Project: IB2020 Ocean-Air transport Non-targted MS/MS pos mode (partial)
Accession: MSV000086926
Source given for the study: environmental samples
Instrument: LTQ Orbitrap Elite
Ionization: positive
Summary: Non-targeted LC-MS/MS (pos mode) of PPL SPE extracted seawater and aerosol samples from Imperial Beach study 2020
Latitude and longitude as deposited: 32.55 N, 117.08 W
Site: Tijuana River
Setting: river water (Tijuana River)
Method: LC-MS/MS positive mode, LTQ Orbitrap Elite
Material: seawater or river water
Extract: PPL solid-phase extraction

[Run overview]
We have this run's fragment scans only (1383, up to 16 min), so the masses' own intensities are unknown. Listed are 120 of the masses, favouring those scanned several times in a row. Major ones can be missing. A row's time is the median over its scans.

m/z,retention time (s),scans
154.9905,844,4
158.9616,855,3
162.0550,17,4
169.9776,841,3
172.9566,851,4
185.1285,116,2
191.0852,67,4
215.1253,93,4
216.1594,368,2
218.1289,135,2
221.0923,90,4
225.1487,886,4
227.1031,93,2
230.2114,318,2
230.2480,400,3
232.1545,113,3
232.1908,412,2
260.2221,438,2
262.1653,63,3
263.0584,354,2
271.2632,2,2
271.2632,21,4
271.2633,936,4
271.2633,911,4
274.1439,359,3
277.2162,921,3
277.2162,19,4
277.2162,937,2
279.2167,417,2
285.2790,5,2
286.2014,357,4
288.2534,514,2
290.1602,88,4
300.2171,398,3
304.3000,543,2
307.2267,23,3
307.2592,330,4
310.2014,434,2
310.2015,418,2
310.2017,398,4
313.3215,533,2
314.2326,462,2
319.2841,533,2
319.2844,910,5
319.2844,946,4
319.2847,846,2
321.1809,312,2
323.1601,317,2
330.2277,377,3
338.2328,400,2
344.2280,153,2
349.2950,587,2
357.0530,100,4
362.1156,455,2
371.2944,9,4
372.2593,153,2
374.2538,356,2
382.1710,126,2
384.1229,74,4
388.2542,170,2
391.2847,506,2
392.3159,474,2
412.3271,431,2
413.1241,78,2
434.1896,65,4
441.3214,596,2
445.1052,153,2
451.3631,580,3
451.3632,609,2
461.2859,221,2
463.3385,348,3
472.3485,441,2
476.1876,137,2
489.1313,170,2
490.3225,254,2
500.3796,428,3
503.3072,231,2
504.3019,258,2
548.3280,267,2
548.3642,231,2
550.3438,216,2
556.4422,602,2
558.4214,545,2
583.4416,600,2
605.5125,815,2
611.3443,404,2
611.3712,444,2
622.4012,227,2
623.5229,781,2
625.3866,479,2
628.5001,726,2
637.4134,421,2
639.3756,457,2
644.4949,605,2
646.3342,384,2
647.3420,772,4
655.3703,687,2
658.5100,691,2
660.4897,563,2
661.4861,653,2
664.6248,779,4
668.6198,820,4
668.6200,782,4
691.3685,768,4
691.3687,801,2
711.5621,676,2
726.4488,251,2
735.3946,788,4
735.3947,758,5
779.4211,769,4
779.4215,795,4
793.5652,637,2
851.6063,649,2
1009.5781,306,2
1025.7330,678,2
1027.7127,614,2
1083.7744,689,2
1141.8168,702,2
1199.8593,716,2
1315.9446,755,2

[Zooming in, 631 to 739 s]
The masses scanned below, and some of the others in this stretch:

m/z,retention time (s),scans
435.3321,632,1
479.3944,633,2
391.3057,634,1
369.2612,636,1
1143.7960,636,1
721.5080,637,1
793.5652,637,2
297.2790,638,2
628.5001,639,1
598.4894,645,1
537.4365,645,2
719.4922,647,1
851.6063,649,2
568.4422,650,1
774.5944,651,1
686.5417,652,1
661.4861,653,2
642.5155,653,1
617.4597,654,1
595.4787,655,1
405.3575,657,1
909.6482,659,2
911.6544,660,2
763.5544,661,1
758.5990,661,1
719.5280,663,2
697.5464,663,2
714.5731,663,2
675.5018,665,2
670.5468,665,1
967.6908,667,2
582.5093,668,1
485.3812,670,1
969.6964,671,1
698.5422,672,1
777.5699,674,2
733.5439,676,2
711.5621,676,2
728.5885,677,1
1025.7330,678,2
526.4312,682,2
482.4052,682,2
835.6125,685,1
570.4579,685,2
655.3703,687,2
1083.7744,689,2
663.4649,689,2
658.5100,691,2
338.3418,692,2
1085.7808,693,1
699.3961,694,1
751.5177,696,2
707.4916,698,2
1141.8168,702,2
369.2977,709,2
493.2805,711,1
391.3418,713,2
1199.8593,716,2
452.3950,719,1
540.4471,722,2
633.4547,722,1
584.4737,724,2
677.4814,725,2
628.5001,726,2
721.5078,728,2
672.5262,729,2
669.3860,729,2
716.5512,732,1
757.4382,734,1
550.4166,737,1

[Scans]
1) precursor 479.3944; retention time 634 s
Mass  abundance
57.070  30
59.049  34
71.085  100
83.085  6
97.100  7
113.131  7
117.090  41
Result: Ion C26H55O7+, likely [M+H]+ of C26H54O7; structure open. (p = 0.95).
Assigned peaks: 57.070 = C4H9+; 59.049 = C3H7O+; 71.085 = C5H11+; 83.085 = C6H11+; 97.100 = C7H13+; 113.131 = C8H17+; 117.090 = C6H13O2+
Structure candidates for C26H54O7 [M+H]+, most likely first: 0.10 CCCCCCCCOCC(C)OCC(C)OCC(C)OCC(C)OCC(C)OCC(C)O (in silico); 0.07 CCCCC(CC)COCC(C)OCC(C)OCC(C)OCC(C)OCC(C)OCC(C)O (in silico); 0.05 CCCCCCCCOC(C)COC(C)COC(C)COC(C)COC(C)COC(C)CO; 0.78 none of these

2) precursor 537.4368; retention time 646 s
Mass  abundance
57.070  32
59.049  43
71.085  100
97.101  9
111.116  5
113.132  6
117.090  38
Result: Ion formula probably C29H61O8+. (p = 0.89). Class: Organooxygen compounds.
Assigned peaks: 57.070 = C4H9+; 59.049 = C3H7O+; 71.085 = C5H11+; 97.101 = C7H13+; 111.116 = C8H15+; 113.132 = C8H17+; 117.090 = C6H13O2+

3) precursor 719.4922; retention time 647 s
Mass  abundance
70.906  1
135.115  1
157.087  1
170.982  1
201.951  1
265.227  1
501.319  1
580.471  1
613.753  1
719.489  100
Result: Ion formula probably C36H72NaO12+. This ion alone may not settle the call.

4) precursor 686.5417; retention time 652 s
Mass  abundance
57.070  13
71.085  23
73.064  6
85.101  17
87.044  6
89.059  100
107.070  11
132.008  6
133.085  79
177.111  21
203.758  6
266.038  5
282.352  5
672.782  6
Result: Tentatively CCCCCCCCCCCCCCCOCCOCCOCCOCCOCCOCCOCCOCCOCCOCCO or a related isomer (C35H72O11, [M+NH4]+). (p = 0.52). Class: Organooxygen compounds.
Assigned peaks: 57.070 = C4H9+; 71.085 = C5H11+; 73.064 = C4H9O+; 85.101 = C6H13+; 87.044 = C4H7O2+; 89.059 = C4H9O2+; 107.070 = C4H11O3+; 133.085 = C6H13O3+; 177.111 = C8H17O4+
Structure candidates for C35H72O11 [M+NH4]+, most likely first: 0.40 CCCCCCCCCCCCCCCOCCOCCOCCOCCOCCOCCOCCOCCOCCOCCO; 0.60 none of these

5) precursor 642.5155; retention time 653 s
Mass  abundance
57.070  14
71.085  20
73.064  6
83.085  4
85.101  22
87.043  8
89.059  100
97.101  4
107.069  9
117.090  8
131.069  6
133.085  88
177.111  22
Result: Tentatively CCCCCCCCCCCCCCCOCCOCCOCCOCCOCCOCCOCCOCCOCCO or a related isomer (C33H68O10, [M+NH4]+). (p = 0.57). Class: Organooxygen compounds.
Assigned peaks: 57.070 = C4H9+; 71.085 = C5H11+; 73.064 = C4H9O+; 83.085 = C6H11+; 85.101 = C6H13+; 87.043 = C4H7O2+; 89.059 = C4H9O2+; 97.101 = C7H13+; 107.069 = C4H11O3+; 117.090 = C6H13O2+; 131.069 = C6H11O3+; 133.085 = C6H13O3+; 177.111 = C8H17O4+

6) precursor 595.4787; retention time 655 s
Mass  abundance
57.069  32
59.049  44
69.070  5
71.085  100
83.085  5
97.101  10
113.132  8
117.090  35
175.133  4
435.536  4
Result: Ion C32H67O9+, likely [M+H]+ of C32H66O9; structure open. (p = 0.81). Class: Organooxygen compounds.
Assigned peaks: 57.069 = C4H9+; 59.049 = C3H7O+; 69.070 = C5H9+; 71.085 = C5H11+; 83.085 = C6H11+; 97.101 = C7H13+; 113.132 = C8H17+; 117.090 = C6H13O2+; 175.133 = C9H19O3+
Structure candidates for C32H66O9 [M+H]+, most likely first: 0.10 CCCCCCCCOCC(C)OCC(C)OCC(C)OCC(C)OCC(C)OCC(C)OCC(C)OCC(C)O (in silico); 0.90 none of these

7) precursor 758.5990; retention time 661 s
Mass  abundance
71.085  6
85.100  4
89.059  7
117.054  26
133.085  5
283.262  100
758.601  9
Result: Ion formula probably C39H84NO12+. (p = 0.66).
Assigned peaks: 71.085 = C5H11+; 85.100 = C6H13+; 89.059 = C4H9O2+; 117.054 = C5H9O3+; 133.085 = C6H13O3+; 283.262 = C18H35O2+; 758.601 = C39H84NO12+ (precursor)

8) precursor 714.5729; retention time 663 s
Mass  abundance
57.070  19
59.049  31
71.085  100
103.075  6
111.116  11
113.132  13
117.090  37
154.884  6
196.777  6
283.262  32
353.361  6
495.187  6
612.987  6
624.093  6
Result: Ion C37H80NO11+, likely [M+NH4]+ of C37H76O11; structure open. (p = 0.78).
Assigned peaks: 57.070 = C4H9+; 59.049 = C3H7O+; 71.085 = C5H11+; 103.075 = C5H11O2+; 111.116 = C8H15+; 113.132 = C8H17+; 117.090 = C6H13O2+; 283.262 = C18H35O2+
Structure candidates for C37H76O11 [M+NH4]+, most likely first: 0.33 CCCCCCCCCCCCOCC(C)OCC(C)OCC(C)OCC(C)OCC(C)OCCOCCOCCOCCOCCO; 0.03 CCCCCCCCCCCCCOCC(C)OCC(C)OCC(C)OCC(C)OCCOCCOCCOCCOCCOCCO; 0.64 none of these

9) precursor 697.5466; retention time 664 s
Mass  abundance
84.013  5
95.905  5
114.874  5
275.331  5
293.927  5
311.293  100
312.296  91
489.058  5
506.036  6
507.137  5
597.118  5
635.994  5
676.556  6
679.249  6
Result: Ion formula probably C37H77O11+. This ion alone may not settle the call. (p = 0.73).
Assigned peaks: 311.293 = C20H39O2+

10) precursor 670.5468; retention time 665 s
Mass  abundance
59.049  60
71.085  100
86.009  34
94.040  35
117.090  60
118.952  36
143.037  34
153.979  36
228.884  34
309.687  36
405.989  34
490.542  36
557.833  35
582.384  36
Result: Ion formula C35H76NO10+; adduct and structure open. A better scan would help confirm this.

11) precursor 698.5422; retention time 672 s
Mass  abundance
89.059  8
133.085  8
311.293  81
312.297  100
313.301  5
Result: Ion formula C36H76NO11+; adduct and structure open. Much of the strong signal is not assigned to this ion.

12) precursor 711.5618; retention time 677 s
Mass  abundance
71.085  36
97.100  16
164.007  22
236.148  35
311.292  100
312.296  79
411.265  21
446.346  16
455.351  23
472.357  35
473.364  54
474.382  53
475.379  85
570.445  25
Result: Ion formula probably C38H79O11+. This ion alone may not settle the call.

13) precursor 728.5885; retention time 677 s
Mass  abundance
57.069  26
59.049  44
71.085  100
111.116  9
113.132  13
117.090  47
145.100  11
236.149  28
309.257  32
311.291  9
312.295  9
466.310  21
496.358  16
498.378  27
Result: Ion formula C38H82NO11+; adduct and structure open. A better scan would help confirm this. (p = 0.93).
Assigned peaks: 57.069 = C4H9+; 59.049 = C3H7O+; 71.085 = C5H11+; 111.116 = C8H15+; 113.132 = C8H17+; 117.090 = C6H13O2+; 145.100 = C11H13+; 236.149 = C10H22NO5+; 309.257 = C23H33+

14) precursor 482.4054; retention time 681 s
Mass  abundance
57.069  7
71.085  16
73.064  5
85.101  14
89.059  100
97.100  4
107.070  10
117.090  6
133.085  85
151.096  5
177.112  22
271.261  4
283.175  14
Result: Ion C25H56NO7+, likely [M+NH4]+ of C25H52O7; structure open. (p = 0.98).
Assigned peaks: 57.069 = C4H9+; 71.085 = C5H11+; 73.064 = C4H9O+; 85.101 = C6H13+; 97.100 = C7H13+; 107.070 = C4H11O3+; 117.090 = C6H13O2+; 151.096 = C6H15O4+; 283.175 = C12H27O7+

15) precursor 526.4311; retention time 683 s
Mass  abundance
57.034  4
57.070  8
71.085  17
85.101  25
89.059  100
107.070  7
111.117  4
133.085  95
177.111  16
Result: Ion C27H60NO8+, likely [M+NH4]+ of C27H56O8; structure open. (p = 0.96).
Assigned peaks: 57.034 = C3H5O+; 57.070 = C4H9+; 71.085 = C5H11+; 85.101 = C6H13+; 107.070 = C4H11O3+; 111.117 = C8H15+
Structure candidates for C27H56O8 [M+NH4]+, most likely first: 0.52 CCCCCCCCCCCCCOCCOCCOCCOCCOCCOCCOCCO; 0.04 CC(C)CCCCCCCCCCOCCOCCOCCOCCOCCOCCOCCO; 0.44 none of these

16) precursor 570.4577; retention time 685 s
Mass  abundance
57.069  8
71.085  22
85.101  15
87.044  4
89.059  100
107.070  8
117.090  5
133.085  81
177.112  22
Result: Tentatively CCCCCCCCCCCCCOCCOCCOCCOCCOCCOCCOCCOCCO or a related isomer (C29H60O9, [M+NH4]+). (p = 0.52). Class: Organooxygen compounds.
Assigned peaks: 57.069 = C4H9+; 71.085 = C5H11+; 85.101 = C6H13+; 87.044 = C4H7O2+; 89.059 = C4H9O2+; 107.070 = C4H11O3+; 117.090 = C6H13O2+; 133.085 = C6H13O3+; 177.112 = C8H17O4+
Structure candidates for C29H60O9 [M+NH4]+, most likely first: 0.26 CCCCCCCCCCCCCOCCOCCOCCOCCOCCOCCOCCOCCO; 0.10 CC(C)CCCCCCCCCCOCCOCCOCCOCCOCCOCCOCCOCCO; 0.64 none of these

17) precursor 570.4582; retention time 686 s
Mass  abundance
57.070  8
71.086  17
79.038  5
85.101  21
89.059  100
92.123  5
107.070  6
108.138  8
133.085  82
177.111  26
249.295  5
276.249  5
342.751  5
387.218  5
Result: Ion C29H64NO9+, likely [M+NH4]+ of C29H60O9; structure open. (p = 0.91). Class: Organooxygen compounds.
Assigned peaks: 57.070 = C4H9+; 71.086 = C5H11+; 79.038 = C2H7O3+; 85.101 = C6H13+; 89.059 = C4H9O2+; 107.070 = C4H11O3+; 133.085 = C6H13O3+; 177.111 = C8H17O4+
Structure candidates for C29H60O9 [M+NH4]+, most likely first: 0.19 CCCCCCCCCCCCCOCCOCCOCCOCCOCCOCCOCCOCCO; 0.10 CCCCCCCCCCCC(C)OCCOCCOCCOCCOCCOCCOCCOCCO; 0.05 CCCCCCCCCCOCCOCCOCCOCCOCCOCCOCCOCCOC(C)C; 0.03 CC(C)CCCCCCCCCCOCCOCCOCCOCCOCCOCCOCCOCCO; 0.63 none of these

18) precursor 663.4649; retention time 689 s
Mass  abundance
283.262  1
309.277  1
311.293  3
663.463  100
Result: Tentatively C13-Alcohol-10-ethoxylate, CCCCCCCCCCCCCOCCOCCOCCOCCOCCOCCOCCOCCOCCOCCO or a related isomer (C33H68O11, [M+Na]+). This ion alone may not settle the call. (p = 0.52).
Assigned peaks: 283.262 = C18H35O2+; 309.277 = C20H37O2+; 311.293 = C20H39O2+; 663.463 = C33H68NaO11+ (precursor)

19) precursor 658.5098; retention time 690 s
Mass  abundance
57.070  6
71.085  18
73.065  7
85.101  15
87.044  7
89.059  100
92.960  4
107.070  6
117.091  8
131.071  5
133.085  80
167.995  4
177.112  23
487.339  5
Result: Comes out with scan 18, and together they fit one molecule, C33H68O11, as [M+Na]+ there and [M+NH4]+ here. Tentatively C13-Alcohol-10-ethoxylate, CCCCCCCCCCCCCOCCOCCOCCOCCOCCOCCOCCOCCOCCOCCO or a related isomer (C33H68O11, [M+NH4]+). (p = 0.52). Class: Organooxygen compounds.
Assigned peaks: 57.070 = C4H9+; 71.085 = C5H11+; 73.065 = C4H9O+; 85.101 = C6H13+; 87.044 = C4H7O2+; 89.059 = C4H9O2+; 107.070 = C4H11O3+; 117.091 = C6H13O2+; 131.071 = C6H11O3+; 133.085 = C6H13O3+; 177.112 = C8H17O4+
Structure candidates for C33H68O11 [M+NH4]+, most likely first: 0.20 C13-Alcohol-10-ethoxylate, CCCCCCCCCCCCCOCCOCCOCCOCCOCCOCCOCCOCCOCCOCCO; 0.04 CC(C)CCCCCCCCCCOCCOCCOCCOCCOCCOCCOCCOCCOCCOCCO; 0.76 none of these

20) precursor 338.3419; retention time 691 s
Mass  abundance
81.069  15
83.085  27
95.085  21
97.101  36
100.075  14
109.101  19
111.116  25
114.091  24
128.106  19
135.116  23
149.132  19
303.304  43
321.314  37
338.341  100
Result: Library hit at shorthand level: FA 22:1 amide | C22H43NO | [M+H]+.
Assigned peaks: 81.069 = C6H9+; 83.085 = C6H11+; 95.085 = C7H11+; 97.101 = C7H13+; 100.075 = C5H10NO+; 109.101 = C8H13+; 111.116 = C8H15+; 114.091 = C6H12NO+; 128.106 = C7H14NO+; 135.116 = C10H15+; 149.132 = C11H17+; 303.304 = C22H39+ loss of H2O + NH3; 321.314 = C22H41O+ loss of NH3; 338.341 = C22H44NO+ (precursor)

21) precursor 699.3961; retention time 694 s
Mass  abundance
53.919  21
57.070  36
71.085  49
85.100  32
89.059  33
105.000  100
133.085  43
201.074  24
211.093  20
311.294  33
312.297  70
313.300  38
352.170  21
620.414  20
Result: Low-mass fragments fit 133.085 C6H13O3+, 89.059 C4H9O2+, 85.100 C6H13+, 71.085 C5H11+, 57.070 C4H9+. Possible markers: 133.085 (polyethylene glycol unit), 89.059 (polyethylene glycol unit). Formula: undetermined. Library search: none.

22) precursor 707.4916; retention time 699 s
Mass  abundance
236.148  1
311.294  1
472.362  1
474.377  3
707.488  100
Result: Ion formula C35H72NaO12+; adduct and structure open. This ion alone may not settle the call.

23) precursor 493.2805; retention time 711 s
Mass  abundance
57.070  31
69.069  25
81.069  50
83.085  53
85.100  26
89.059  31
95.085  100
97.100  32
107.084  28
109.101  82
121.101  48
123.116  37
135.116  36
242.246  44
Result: Low-mass fragments fit 121.101 C9H13+, 109.101 C8H13+, 95.085 C7H11+, 83.085 C6H11+, 81.069 C6H9+, 69.069 C5H9+, 57.070 C4H9+. Formula: undetermined. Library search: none.

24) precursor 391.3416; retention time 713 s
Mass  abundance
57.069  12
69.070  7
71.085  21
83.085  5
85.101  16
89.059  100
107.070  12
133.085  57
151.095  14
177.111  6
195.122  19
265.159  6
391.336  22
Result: Tentatively 2-[2-[2-(2-tetradecoxyethoxy)ethoxy]ethoxy]ethanol, CCCCCCCCCCCCCCOCCOCCOCCOCCO or a related isomer (C22H46O5, [M+H]+). (p = 0.64).
Assigned peaks: 57.069 = C4H9+; 69.070 = C5H9+; 71.085 = C5H11+; 83.085 = C6H11+; 85.101 = C6H13+; 107.070 = C4H11O3+; 151.095 = C6H15O4+; 195.122 = C8H19O5+; 391.336 = C22H47O5+ (precursor)

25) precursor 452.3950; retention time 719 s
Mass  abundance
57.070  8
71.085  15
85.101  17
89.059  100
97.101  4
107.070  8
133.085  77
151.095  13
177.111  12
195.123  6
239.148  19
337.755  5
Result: Tentatively CCCCCCCCCCCCCCOCCOCCOCCOCCOCCO or a related isomer (C24H50O6, [M+NH4]+). (p = 0.53).
Assigned peaks: 57.070 = C4H9+; 71.085 = C5H11+; 85.101 = C6H13+; 97.101 = C7H13+; 107.070 = C4H11O3+; 151.095 = C6H15O4+; 239.148 = C10H23O6+
Structure candidates for C24H50O6 [M+NH4]+, most likely first: 0.38 CCCCCCCCCCCCCCOCCOCCOCCOCCOCCO; 0.62 none of these

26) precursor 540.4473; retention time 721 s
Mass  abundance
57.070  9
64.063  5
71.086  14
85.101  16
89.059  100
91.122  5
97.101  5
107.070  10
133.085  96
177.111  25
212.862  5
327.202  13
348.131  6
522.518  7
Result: Tentatively CCCCCCCCCCCCCCOCCOCCOCCOCCOCCOCCOCCO or a related isomer (C28H58O8, [M+NH4]+). (p = 0.57).
Assigned peaks: 57.070 = C4H9+; 71.086 = C5H11+; 85.101 = C6H13+; 97.101 = C7H13+; 107.070 = C4H11O3+

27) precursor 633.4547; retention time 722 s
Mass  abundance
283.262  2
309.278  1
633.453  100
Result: Tentatively CCCCCCCCCCCCCCOCCOCCOCCOCCOCCOCCOCCOCCOCCO or a related isomer (C32H66O10, [M+Na]+). This ion alone may not settle the call. (p = 0.61).
Assigned peaks: 283.262 = C18H35O2+; 309.278 = C20H37O2+; 633.453 = C32H66NaO10+ (precursor)

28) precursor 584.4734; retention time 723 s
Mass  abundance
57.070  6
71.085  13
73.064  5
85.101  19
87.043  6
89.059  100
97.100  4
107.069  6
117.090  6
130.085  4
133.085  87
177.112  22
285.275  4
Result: Tentatively CCCCCCCCCCCCCCOCCOCCOCCOCCOCCOCCOCCOCCO or a related isomer (C30H62O9, [M+NH4]+). (p = 0.53).
Assigned peaks: 57.070 = C4H9+; 71.085 = C5H11+; 73.064 = C4H9O+; 85.101 = C6H13+; 87.043 = C4H7O2+; 89.059 = C4H9O2+; 97.100 = C7H13+; 107.069 = C4H11O3+; 117.090 = C6H13O2+; 133.085 = C6H13O3+; 177.112 = C8H17O4+
Structure candidates for C30H62O9 [M+NH4]+, most likely first: 0.35 CCCCCCCCCCCCCCOCCOCCOCCOCCOCCOCCOCCOCCO; 0.65 none of these

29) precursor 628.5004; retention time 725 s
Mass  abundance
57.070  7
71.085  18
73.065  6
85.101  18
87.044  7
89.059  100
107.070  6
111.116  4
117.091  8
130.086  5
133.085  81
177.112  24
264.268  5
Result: Appears at about the same time as scan 27, and the two masses fit one molecule, C32H66O10, as [M+Na]+ there and [M+NH4]+ here. So this ion is probably C32H70NO10+.
Assigned peaks: 57.070 = C4H9+; 71.085 = C5H11+; 73.065 = C4H9O+; 85.101 = C6H13+; 87.044 = C4H7O2+; 89.059 = C4H9O2+; 107.070 = C4H11O3+; 111.116 = C8H15+; 117.091 = C6H13O2+; 133.085 = C6H13O3+; 177.112 = C8H17O4+; 264.268 = C18H34N+

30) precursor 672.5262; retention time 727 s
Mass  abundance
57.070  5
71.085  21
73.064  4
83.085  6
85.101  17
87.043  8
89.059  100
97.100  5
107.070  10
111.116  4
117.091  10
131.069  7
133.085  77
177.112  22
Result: Tentatively CCCCCCCCCCCCCCOCCOCCOCCOCCOCCOCCOCCOCCOCCOCCO or a related isomer (C34H70O11, [M+NH4]+). (p = 0.53).
Assigned peaks: 57.070 = C4H9+; 71.085 = C5H11+; 73.064 = C4H9O+; 83.085 = C6H11+; 85.101 = C6H13+; 87.043 = C4H7O2+; 89.059 = C4H9O2+; 97.100 = C7H13+; 107.070 = C4H11O3+; 111.116 = C8H15+; 117.091 = C6H13O2+; 131.069 = C6H11O3+; 133.085 = C6H13O3+; 177.112 = C8H17O4+
Structure candidates for C34H70O11 [M+NH4]+, most likely first: 0.35 CCCCCCCCCCCCCCOCCOCCOCCOCCOCCOCCOCCOCCOCCOCCO; 0.65 none of these

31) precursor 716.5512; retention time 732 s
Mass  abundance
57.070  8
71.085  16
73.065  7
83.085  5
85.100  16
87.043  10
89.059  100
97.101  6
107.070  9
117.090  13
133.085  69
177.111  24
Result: Tentatively CCCCCCCCCCCCCCOCCOCCOCCOCCOCCOCCOCCOCCOCCOCCOCCO or a related isomer (C36H74O12, [M+NH4]+). (p = 0.53). Class: Organooxygen compounds.
Assigned peaks: 57.070 = C4H9+; 71.085 = C5H11+; 73.065 = C4H9O+; 83.085 = C6H11+; 85.100 = C6H13+; 87.043 = C4H7O2+; 89.059 = C4H9O2+; 97.101 = C7H13+; 107.070 = C4H11O3+; 117.090 = C6H13O2+; 133.085 = C6H13O3+; 177.111 = C8H17O4+
Structure candidates for C36H74O12 [M+NH4]+, most likely first: 0.34 CCCCCCCCCCCCCCOCCOCCOCCOCCOCCOCCOCCOCCOCCOCCOCCO; 0.66 none of these

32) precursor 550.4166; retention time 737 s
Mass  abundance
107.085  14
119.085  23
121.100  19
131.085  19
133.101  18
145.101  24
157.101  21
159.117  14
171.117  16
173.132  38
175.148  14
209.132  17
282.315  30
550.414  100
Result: Low-mass fragments fit 173.132 C13H17+, 157.101 C12H13+, 145.101 C11H13+, 133.101 C10H13+, 131.085 C10H11+, 121.100 C9H13+, 119.085 C9H11+, 107.085 C8H11+. Formula: undetermined. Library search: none.

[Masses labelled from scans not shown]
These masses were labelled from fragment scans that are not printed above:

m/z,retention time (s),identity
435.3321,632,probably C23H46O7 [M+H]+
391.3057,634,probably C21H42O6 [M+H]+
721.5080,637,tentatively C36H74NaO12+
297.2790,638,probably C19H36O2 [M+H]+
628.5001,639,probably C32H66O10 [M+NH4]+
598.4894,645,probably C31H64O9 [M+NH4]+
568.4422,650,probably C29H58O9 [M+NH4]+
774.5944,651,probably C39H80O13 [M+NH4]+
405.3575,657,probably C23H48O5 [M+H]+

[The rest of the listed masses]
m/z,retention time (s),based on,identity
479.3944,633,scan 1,"probably C26H54O7 [M+H]+, in a PEG-type series, so probably a contaminant"
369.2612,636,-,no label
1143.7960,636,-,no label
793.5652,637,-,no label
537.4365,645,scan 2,tentatively C29H61O8+
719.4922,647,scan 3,tentatively C36H72NaO12+
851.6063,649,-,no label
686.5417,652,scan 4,"tentatively CCCCCCCCCCCCCCCOCCOCCOCCOCCOCCOCCOCCOCCOCCOCCO or an isomer, C35H72O11 [M+NH4]+, usually a lab contaminant"
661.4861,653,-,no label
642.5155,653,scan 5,"tentatively CCCCCCCCCCCCCCCOCCOCCOCCOCCOCCOCCOCCOCCOCCO or an isomer, C33H68O10 [M+NH4]+, usually a lab contaminant"
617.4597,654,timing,probably [M+Na]+ of the molecule that gives 595.4787 (C32H66O9)
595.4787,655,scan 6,probably C32H66O9 [M+H]+
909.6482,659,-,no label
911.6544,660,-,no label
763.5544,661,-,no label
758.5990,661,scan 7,tentatively C39H84NO12+
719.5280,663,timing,probably [M+Na]+ of the molecule that gives 714.5731 (C37H76O11)
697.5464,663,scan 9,tentatively C37H77O11+
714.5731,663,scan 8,probably C37H76O11 [M+NH4]+
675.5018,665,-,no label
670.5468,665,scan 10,probably C35H76NO10+
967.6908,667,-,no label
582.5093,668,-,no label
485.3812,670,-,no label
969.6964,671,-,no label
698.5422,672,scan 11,probably C36H76NO11+ (the spectrum may be mixed)
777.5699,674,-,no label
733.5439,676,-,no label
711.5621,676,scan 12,tentatively C38H79O11+
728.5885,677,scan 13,probably C38H82NO11+
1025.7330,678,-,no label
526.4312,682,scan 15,probably C27H56O8 [M+NH4]+
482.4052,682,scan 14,probably C25H52O7 [M+NH4]+
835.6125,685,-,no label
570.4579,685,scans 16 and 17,"tentatively CCCCCCCCCCCCCOCCOCCOCCOCCOCCOCCOCCOCCO or an isomer, C29H60O9 [M+NH4]+, usually a lab contaminant"
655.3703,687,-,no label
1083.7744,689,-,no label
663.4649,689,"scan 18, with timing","probably [M+Na]+ of the molecule that gives 658.5100 (tentatively C13-Alcohol-10-ethoxylate or an isomer), usually a lab contaminant"
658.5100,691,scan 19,"tentatively C13-Alcohol-10-ethoxylate or an isomer, C33H68O11 [M+NH4]+, usually a lab contaminant"
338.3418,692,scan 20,"putatively FA 22:1 amide, C22H43NO [M+H]+, usually a lab contaminant"
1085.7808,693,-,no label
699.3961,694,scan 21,no label
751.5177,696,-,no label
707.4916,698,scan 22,probably C35H72NaO12+
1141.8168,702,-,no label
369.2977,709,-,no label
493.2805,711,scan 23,no label
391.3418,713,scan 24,"tentatively 2-[2-[2-(2-tetradecoxyethoxy)ethoxy]ethoxy]ethanol or an isomer, C22H46O5 [M+H]+, usually a lab contaminant"
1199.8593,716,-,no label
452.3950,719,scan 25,"tentatively CCCCCCCCCCCCCCOCCOCCOCCOCCOCCO or an isomer, C24H50O6 [M+NH4]+, usually a lab contaminant"
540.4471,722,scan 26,"tentatively CCCCCCCCCCCCCCOCCOCCOCCOCCOCCOCCOCCO or an isomer, C28H58O8 [M+NH4]+, usually a lab contaminant"
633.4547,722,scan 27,"tentatively CCCCCCCCCCCCCCOCCOCCOCCOCCOCCOCCOCCOCCOCCO or an isomer, C32H66O10 [M+Na]+, usually a lab contaminant"
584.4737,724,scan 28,"tentatively CCCCCCCCCCCCCCOCCOCCOCCOCCOCCOCCOCCOCCO or an isomer, C30H62O9 [M+NH4]+, usually a lab contaminant"
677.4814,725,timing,"probably [M+Na]+ of the molecule that gives 672.5262 (C34H70O11), usually a lab contaminant"
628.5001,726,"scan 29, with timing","probably [M+NH4]+ of the molecule that gives 633.4547 (tentatively CCCCCCCCCCCCCCOCCOCCOCCOCCOCCOCCOCCOCCOCCO or an isomer), usually a lab contaminant"
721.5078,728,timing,"probably [M+Na]+ of the molecule that gives 716.5512 (C36H74O12), usually a lab contaminant"
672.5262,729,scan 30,"tentatively CCCCCCCCCCCCCCOCCOCCOCCOCCOCCOCCOCCOCCOCCOCCO or an isomer, C34H70O11 [M+NH4]+, usually a lab contaminant"
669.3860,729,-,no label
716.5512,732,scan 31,"tentatively CCCCCCCCCCCCCCOCCOCCOCCOCCOCCOCCOCCOCCOCCOCCOCCO or an isomer, C36H74O12 [M+NH4]+, usually a lab contaminant"
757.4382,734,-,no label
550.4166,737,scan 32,no label

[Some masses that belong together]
- At 655 s, 2 masses probably come from one molecule, C32H66O9: 595.4787 [M+H]+ and 617.4597 [M+Na]+.
- At 663 s, 2 masses probably come from one molecule, C37H76O11: 714.5731 [M+NH4]+ and 719.5280 [M+Na]+.
- At 691 s, 2 masses probably come from one molecule, tentatively C13-Alcohol-10-ethoxylate or an isomer (C33H68O11), usually a lab contaminant: 658.5100 [M+NH4]+ and 663.4649 [M+Na]+.
- At 722 s, 2 masses probably come from one molecule, tentatively CCCCCCCCCCCCCCOCCOCCOCCOCCOCCOCCOCCOCCOCCO or an isomer (C32H66O10), usually a lab contaminant: 633.4547 [M+Na]+ and 628.5001 [M+NH4]+.
- At 729 s, 2 masses probably come from one molecule, tentatively CCCCCCCCCCCCCCOCCOCCOCCOCCOCCOCCOCCOCCOCCOCCO or an isomer (C34H70O11), usually a lab contaminant: 672.5262 [M+NH4]+ and 677.4814 [M+Na]+.
- At 732 s, 2 masses probably come from one molecule, tentatively CCCCCCCCCCCCCCOCCOCCOCCOCCOCCOCCOCCOCCOCCOCCOCCO or an isomer (C36H74O12), usually a lab contaminant: 716.5512 [M+NH4]+ and 721.5078 [M+Na]+.